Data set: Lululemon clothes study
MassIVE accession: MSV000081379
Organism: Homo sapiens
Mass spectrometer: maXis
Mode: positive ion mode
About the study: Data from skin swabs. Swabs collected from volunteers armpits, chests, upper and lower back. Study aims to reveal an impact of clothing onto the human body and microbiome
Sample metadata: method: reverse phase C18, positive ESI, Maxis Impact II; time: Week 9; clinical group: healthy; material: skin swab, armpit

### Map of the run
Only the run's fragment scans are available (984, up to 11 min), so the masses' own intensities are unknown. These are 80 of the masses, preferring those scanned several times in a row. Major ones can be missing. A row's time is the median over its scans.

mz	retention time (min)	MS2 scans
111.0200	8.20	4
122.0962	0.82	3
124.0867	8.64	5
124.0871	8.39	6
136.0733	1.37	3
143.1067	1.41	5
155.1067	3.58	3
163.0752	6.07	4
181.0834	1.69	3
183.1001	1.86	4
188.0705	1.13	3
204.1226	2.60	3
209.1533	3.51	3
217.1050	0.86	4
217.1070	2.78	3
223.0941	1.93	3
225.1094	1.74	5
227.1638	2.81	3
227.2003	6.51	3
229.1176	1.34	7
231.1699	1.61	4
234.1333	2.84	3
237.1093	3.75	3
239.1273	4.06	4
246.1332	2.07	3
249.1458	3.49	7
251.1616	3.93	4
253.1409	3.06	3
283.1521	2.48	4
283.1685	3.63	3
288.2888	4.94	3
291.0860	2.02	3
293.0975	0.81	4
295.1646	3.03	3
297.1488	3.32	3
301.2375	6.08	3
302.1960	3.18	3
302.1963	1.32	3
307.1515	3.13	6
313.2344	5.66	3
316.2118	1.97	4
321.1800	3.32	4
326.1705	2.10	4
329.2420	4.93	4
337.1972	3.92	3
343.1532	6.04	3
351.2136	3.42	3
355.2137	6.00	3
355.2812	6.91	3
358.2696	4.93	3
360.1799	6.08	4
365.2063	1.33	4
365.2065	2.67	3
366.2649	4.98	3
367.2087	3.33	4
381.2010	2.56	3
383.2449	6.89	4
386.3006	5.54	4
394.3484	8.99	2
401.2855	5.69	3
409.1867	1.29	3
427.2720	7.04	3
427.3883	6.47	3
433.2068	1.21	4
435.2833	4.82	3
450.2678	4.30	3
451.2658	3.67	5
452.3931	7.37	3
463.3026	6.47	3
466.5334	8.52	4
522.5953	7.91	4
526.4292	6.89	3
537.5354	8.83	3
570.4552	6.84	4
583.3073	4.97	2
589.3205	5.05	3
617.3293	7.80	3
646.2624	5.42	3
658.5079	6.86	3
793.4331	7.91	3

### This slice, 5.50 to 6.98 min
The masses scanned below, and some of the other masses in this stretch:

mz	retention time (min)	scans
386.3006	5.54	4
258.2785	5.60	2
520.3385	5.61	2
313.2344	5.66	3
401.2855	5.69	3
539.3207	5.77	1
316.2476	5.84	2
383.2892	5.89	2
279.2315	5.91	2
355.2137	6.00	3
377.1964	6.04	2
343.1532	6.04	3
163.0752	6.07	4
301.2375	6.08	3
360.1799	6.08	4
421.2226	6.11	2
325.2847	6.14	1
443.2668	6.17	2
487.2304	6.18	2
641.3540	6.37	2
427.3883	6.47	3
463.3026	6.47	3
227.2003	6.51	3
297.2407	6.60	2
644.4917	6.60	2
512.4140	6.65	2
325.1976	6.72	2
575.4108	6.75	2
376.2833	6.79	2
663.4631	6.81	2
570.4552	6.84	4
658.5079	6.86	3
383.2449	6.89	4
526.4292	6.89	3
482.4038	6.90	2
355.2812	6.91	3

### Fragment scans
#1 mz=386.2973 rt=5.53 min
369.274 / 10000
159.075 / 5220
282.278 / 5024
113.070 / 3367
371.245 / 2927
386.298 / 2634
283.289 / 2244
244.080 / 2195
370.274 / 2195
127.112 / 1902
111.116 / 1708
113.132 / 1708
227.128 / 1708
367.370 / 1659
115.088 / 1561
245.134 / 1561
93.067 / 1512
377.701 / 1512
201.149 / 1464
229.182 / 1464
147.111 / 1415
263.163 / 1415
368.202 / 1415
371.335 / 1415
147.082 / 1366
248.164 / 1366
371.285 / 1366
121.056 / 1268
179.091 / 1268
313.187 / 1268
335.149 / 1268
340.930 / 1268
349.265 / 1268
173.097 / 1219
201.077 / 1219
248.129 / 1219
C20H40N3O4+; most likely C20H39N3O4 as [M+H]+. No structure assigned. A better scan would help confirm this.
Peaks: 386.298: precursor | 370.274: C19H36N3O4+ loss of CH4 | 369.274: C20H37N2O4+ loss of NH3 | 282.278: C18H36NO+ | 229.182: C13H25O3+ | 227.128: C12H19O4+ | 201.149: C11H21O3+ | 173.097: C12H13O+ | 159.075: C6H11N2O3+ | 147.111: C6H15N2O2+ | 147.082: C10H11O+ | 127.112: C8H15O+ | 115.088: C5H11N2O+ | 113.132: C8H17+ | 113.070: C5H9N2O+ | 111.116: C8H15+ | 93.067: C2H9N2O2+

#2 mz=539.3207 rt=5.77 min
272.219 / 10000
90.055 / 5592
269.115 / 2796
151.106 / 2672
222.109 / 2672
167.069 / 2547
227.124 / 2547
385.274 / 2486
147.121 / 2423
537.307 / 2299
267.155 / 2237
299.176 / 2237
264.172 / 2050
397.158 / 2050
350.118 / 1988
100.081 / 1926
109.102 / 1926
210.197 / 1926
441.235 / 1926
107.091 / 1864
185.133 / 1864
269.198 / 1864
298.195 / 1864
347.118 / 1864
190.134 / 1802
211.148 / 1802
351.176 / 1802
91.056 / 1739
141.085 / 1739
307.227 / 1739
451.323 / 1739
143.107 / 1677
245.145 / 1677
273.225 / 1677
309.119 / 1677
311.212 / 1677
Small ions: 151.106 C5H15N2O3+, 109.102 C8H13+, 90.055 C3H8NO2+.

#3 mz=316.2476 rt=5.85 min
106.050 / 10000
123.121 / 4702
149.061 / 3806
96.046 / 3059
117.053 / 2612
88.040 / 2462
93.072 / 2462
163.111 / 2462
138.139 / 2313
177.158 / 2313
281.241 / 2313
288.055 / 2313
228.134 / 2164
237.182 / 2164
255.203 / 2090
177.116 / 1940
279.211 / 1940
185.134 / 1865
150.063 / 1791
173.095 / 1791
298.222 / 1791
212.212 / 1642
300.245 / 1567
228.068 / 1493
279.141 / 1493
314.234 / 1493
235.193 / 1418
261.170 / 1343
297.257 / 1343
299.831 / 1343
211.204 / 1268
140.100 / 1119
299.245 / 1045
Best ion formula, uncertain: C17H34NO4+.
Peaks: 237.182: C15H25O2+ | 211.204: C14H27O+ | 185.134: C14H17+ | 173.095: C12H13O+ | 163.111: C11H15O+ | 149.061: C9H9O2+ | 117.053: C5H9O3+ | 106.050: C3H8NO3+ | 96.046: C5H6NO+ | 93.072: C7H9+ | 88.040: C3H6NO2+

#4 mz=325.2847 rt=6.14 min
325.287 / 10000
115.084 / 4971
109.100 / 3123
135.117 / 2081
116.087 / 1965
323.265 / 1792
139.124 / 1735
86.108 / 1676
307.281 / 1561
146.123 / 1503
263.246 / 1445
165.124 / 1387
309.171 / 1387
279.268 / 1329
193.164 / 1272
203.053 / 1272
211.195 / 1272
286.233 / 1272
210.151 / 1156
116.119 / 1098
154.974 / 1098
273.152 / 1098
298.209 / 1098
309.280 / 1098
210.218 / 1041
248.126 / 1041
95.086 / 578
Small ions: 139.124 C8H15N2+, 135.117 C10H15+, 116.119 C5H14N3+, 95.086 C7H11+.

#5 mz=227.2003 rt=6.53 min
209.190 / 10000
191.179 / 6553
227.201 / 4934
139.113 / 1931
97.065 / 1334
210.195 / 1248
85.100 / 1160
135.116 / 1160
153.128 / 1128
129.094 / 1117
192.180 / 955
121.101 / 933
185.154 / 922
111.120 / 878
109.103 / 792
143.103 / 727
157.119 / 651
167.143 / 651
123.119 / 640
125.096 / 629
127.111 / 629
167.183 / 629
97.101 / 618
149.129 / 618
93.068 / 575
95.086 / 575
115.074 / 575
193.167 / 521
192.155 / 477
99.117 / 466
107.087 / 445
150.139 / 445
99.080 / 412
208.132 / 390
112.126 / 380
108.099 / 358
Tentatively delta-Tetradecalactone, CCCCCCCCCC1CCCC(=O)O1 or a related isomer (C14H26O2, [M+H]+).
Peaks: 227.201: precursor | 209.190: C14H25O+ loss of H2O | 191.179: C14H23+ loss of 2 H2O | 185.154: C11H21O2+ loss of C3H6 | 167.143: C11H19O+ loss of C3H8O | 153.128: C10H17O+ loss of C4H10O | 139.113: C9H15O+ loss of C5H12O | 127.111: C8H15O+ | 125.096: C8H13O+ | 123.119: C9H15+ | 121.101: C9H13+ | 115.074: C6H11O2+ | 107.087: C8H11+ | 99.117: C7H15+ | 99.080: C6H11O+ | 97.101: C7H13+ | 97.065: C6H9O+ | 95.086: C7H11+ | 85.100: C6H13+
Structure candidates for C14H26O2 [M+H]+, most likely first: delta-Tetradecalactone, CCCCCCCCCC1CCCC(=O)O1 (0.36) | gamma-Tetradecalactone, CCCCCCCCCCC1CCC(=O)O1 (0.07) | 8-heptyloxocan-2-one, CCCCCCCC1CCCCCC(=O)O1 (0.04) | not listed (0.53)

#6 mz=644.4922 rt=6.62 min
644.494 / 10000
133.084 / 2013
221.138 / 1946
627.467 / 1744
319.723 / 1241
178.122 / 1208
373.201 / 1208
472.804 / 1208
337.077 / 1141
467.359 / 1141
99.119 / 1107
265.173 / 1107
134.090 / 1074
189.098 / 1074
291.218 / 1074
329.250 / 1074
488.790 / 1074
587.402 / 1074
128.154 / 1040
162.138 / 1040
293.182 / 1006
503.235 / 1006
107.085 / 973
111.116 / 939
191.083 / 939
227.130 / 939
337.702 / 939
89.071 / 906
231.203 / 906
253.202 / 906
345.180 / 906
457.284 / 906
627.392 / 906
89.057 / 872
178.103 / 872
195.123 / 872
Best ion formula, uncertain: C32H70NO11+. A better scan would help confirm this.

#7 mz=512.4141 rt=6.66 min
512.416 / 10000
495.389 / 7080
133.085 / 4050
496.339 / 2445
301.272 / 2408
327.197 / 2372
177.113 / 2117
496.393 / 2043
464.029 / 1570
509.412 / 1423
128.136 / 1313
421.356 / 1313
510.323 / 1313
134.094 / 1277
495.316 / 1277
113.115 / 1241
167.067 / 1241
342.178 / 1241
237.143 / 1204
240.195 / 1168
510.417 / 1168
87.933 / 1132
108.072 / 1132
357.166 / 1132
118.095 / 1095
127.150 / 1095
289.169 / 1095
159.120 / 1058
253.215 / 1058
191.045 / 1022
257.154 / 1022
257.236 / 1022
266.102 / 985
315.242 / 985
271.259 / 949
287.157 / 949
Best ion formula, uncertain: C26H58NO8+.

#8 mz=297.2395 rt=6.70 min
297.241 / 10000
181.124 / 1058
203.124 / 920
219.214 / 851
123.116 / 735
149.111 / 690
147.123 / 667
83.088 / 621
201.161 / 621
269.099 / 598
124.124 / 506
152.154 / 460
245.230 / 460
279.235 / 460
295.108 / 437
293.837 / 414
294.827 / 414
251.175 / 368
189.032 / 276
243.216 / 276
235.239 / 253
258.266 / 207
Best ion formula, uncertain: C18H33O3+. A better scan would help confirm this.

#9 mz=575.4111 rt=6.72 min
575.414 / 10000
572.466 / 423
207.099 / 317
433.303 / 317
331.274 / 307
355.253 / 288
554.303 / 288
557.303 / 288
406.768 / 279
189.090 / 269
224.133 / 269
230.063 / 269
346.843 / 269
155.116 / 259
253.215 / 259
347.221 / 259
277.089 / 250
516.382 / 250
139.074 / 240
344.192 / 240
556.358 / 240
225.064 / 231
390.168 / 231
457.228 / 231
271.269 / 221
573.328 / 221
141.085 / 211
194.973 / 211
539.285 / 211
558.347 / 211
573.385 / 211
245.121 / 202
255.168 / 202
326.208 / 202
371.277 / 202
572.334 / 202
Ion formula C29H60NaO9+; adduct and structure open. Another ion of the same compound would help confirm this.

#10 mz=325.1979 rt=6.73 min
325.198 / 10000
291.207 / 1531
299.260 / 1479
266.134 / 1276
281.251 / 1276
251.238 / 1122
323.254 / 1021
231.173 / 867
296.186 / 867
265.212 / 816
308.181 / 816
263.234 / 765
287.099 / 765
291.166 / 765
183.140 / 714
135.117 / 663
Ion formula C16H30NaO5+; adduct and structure open. Another ion of the same compound would help confirm this.

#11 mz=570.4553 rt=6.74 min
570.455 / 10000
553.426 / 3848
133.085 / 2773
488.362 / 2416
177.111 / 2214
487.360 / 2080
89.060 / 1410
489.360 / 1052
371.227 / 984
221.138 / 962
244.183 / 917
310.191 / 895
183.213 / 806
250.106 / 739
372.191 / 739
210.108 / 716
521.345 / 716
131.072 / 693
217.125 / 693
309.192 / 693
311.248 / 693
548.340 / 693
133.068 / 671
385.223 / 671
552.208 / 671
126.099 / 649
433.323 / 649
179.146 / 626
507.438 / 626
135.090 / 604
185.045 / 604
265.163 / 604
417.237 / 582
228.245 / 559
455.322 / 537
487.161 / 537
Ion formula C29H64NO9+; adduct and structure open. A better scan would help confirm this.

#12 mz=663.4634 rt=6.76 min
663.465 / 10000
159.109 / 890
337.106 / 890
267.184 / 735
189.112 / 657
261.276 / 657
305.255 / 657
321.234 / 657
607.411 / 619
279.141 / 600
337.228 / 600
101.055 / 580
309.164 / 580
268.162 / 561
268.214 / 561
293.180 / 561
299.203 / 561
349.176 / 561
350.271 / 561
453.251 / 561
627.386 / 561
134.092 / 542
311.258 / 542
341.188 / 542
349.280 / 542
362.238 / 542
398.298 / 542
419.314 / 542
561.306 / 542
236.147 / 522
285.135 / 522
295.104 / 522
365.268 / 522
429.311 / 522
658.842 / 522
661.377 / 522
Best ion formula, uncertain: C33H68NaO11+. Another ion of the same compound would help confirm this.

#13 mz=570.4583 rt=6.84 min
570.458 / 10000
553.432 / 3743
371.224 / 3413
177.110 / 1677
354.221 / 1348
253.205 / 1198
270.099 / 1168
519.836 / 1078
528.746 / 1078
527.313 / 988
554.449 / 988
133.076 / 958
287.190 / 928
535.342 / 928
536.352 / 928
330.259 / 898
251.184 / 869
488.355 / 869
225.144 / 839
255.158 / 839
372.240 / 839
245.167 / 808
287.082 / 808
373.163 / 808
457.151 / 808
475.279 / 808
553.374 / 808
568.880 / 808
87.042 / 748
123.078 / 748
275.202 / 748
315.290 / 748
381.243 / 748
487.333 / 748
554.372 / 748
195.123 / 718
Best ion formula, uncertain: C29H64NO9+. A better scan would help confirm this.

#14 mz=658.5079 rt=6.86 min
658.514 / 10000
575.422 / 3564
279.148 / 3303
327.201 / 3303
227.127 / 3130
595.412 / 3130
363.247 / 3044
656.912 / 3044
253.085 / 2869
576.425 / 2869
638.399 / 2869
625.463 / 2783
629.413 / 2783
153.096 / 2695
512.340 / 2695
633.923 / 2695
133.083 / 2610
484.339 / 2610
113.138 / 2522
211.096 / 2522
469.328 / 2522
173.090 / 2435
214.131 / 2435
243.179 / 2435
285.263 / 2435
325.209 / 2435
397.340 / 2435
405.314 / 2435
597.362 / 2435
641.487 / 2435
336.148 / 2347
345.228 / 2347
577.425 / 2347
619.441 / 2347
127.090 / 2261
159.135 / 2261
Best ion formula, uncertain: C33H72NO11+. A better scan would help confirm this.

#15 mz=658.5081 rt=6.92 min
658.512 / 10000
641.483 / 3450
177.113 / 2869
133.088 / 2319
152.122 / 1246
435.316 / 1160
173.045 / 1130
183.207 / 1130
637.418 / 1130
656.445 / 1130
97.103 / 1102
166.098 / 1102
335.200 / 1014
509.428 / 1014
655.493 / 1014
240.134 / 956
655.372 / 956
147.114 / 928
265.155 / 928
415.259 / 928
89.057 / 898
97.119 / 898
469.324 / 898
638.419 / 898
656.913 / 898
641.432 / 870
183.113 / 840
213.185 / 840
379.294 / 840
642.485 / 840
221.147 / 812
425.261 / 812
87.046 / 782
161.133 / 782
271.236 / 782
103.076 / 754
Best ion formula, uncertain: C33H72NO11+.

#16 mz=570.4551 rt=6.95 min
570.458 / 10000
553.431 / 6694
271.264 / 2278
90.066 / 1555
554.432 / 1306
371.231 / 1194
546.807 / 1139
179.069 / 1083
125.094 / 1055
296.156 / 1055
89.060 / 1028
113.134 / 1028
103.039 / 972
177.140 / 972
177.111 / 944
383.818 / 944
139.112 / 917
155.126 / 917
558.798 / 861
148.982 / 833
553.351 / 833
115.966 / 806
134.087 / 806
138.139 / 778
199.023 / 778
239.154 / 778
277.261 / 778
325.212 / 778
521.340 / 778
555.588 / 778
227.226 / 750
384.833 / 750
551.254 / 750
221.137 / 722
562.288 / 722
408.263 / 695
C29H64NO9+; most likely C29H60O9 as [M+NH4]+. No structure assigned. Likely class: Organooxygen compounds. A better scan would help confirm this.
Peaks: 570.458: precursor | 553.431: C29H61O9+ loss of NH3 | 371.231: C16H35O9+ | 271.264: C17H35O2+ | 221.137: C10H21O5+ | 179.069: C10H11O3+ | 177.111: C8H17O4+ | 139.112: C9H15O+ | 113.134: C8H17+ | 103.039: C4H7O3+ | 89.060: C4H9O2+
Structure candidates for C29H60O9 [M+NH4]+, most likely first: CCCCCCCCCCCCCOCCOCCOCCOCCOCCOCCOCCOCCO (0.27) | CC(C)CCCCCCCCCCOCCOCCOCCOCCOCCOCCOCCOCCO (0.06) | not listed (0.67)

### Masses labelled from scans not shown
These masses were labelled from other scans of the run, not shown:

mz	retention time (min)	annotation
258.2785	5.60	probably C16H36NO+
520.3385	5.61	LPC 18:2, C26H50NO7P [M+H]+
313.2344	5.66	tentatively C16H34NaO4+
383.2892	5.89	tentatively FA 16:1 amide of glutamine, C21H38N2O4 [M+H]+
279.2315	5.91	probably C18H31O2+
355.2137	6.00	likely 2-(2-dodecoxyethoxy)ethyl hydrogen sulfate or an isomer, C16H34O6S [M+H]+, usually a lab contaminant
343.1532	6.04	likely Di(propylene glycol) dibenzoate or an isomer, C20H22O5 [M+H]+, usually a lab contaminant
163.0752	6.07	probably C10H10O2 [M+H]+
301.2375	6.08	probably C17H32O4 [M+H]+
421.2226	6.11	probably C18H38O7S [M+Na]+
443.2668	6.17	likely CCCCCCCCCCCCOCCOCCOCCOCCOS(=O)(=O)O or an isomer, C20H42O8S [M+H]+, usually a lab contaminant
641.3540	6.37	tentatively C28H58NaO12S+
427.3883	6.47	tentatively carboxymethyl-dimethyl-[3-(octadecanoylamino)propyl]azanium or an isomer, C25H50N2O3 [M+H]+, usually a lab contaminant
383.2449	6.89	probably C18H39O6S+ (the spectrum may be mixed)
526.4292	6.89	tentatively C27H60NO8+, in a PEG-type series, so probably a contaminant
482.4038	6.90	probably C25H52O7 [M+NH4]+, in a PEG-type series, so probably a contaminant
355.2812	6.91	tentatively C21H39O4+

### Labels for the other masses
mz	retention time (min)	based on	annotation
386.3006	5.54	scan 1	probably C20H39N3O4 [M+H]+
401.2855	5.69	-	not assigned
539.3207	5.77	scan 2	not assigned
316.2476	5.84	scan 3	tentatively C17H34NO4+
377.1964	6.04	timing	probably [M+Na]+ of the molecule that gives 355.2137 (likely 2-(2-dodecoxyethoxy)ethyl hydrogen sulfate or an isomer), usually a lab contaminant
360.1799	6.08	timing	probably [M+NH4]+ of the molecule that gives 343.1532 (likely Di(propylene glycol) dibenzoate or an isomer), usually a lab contaminant
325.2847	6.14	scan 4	not assigned
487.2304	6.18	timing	probably [M+2Na-H]+ of the molecule that gives 443.2668 (likely CCCCCCCCCCCCOCCOCCOCCOCCOS(=O)(=O)O or an isomer), usually a lab contaminant
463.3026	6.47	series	probably a PEG-type polymer or detergent, in a series 44.026 Da apart in neutral mass
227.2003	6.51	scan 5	tentatively delta-Tetradecalactone or an isomer, C14H26O2 [M+H]+
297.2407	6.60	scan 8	tentatively C18H33O3+
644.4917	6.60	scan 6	tentatively C32H70NO11+, in a PEG-type series, so probably a contaminant
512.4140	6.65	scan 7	tentatively C26H58NO8+, in a PEG-type series, so probably a contaminant
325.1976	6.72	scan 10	probably C16H30NaO5+
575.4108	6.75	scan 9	probably C29H60NaO9+
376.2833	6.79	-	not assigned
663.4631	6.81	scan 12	tentatively C33H68NaO11+
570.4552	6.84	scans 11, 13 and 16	probably C29H60O9 [M+NH4]+, in a PEG-type series, so probably a contaminant
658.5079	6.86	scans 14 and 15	tentatively C33H72NO11+

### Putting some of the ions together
- At 6.00 min, 2 masses probably come from one molecule, likely 2-(2-dodecoxyethoxy)ethyl hydrogen sulfate or an isomer (C16H34O6S), usually a lab contaminant: 355.2137 [M+H]+ and 377.1964 [M+Na]+.
- At 6.04 min, 2 masses probably come from one molecule, likely Di(propylene glycol) dibenzoate or an isomer (C20H22O5), usually a lab contaminant: 343.1532 [M+H]+ and 360.1799 [M+NH4]+.
- At 6.17 min, 2 masses probably come from one molecule, likely CCCCCCCCCCCCOCCOCCOCCOCCOS(=O)(=O)O or an isomer (C20H42O8S), usually a lab contaminant: 443.2668 [M+H]+ and 487.2304 [M+2Na-H]+.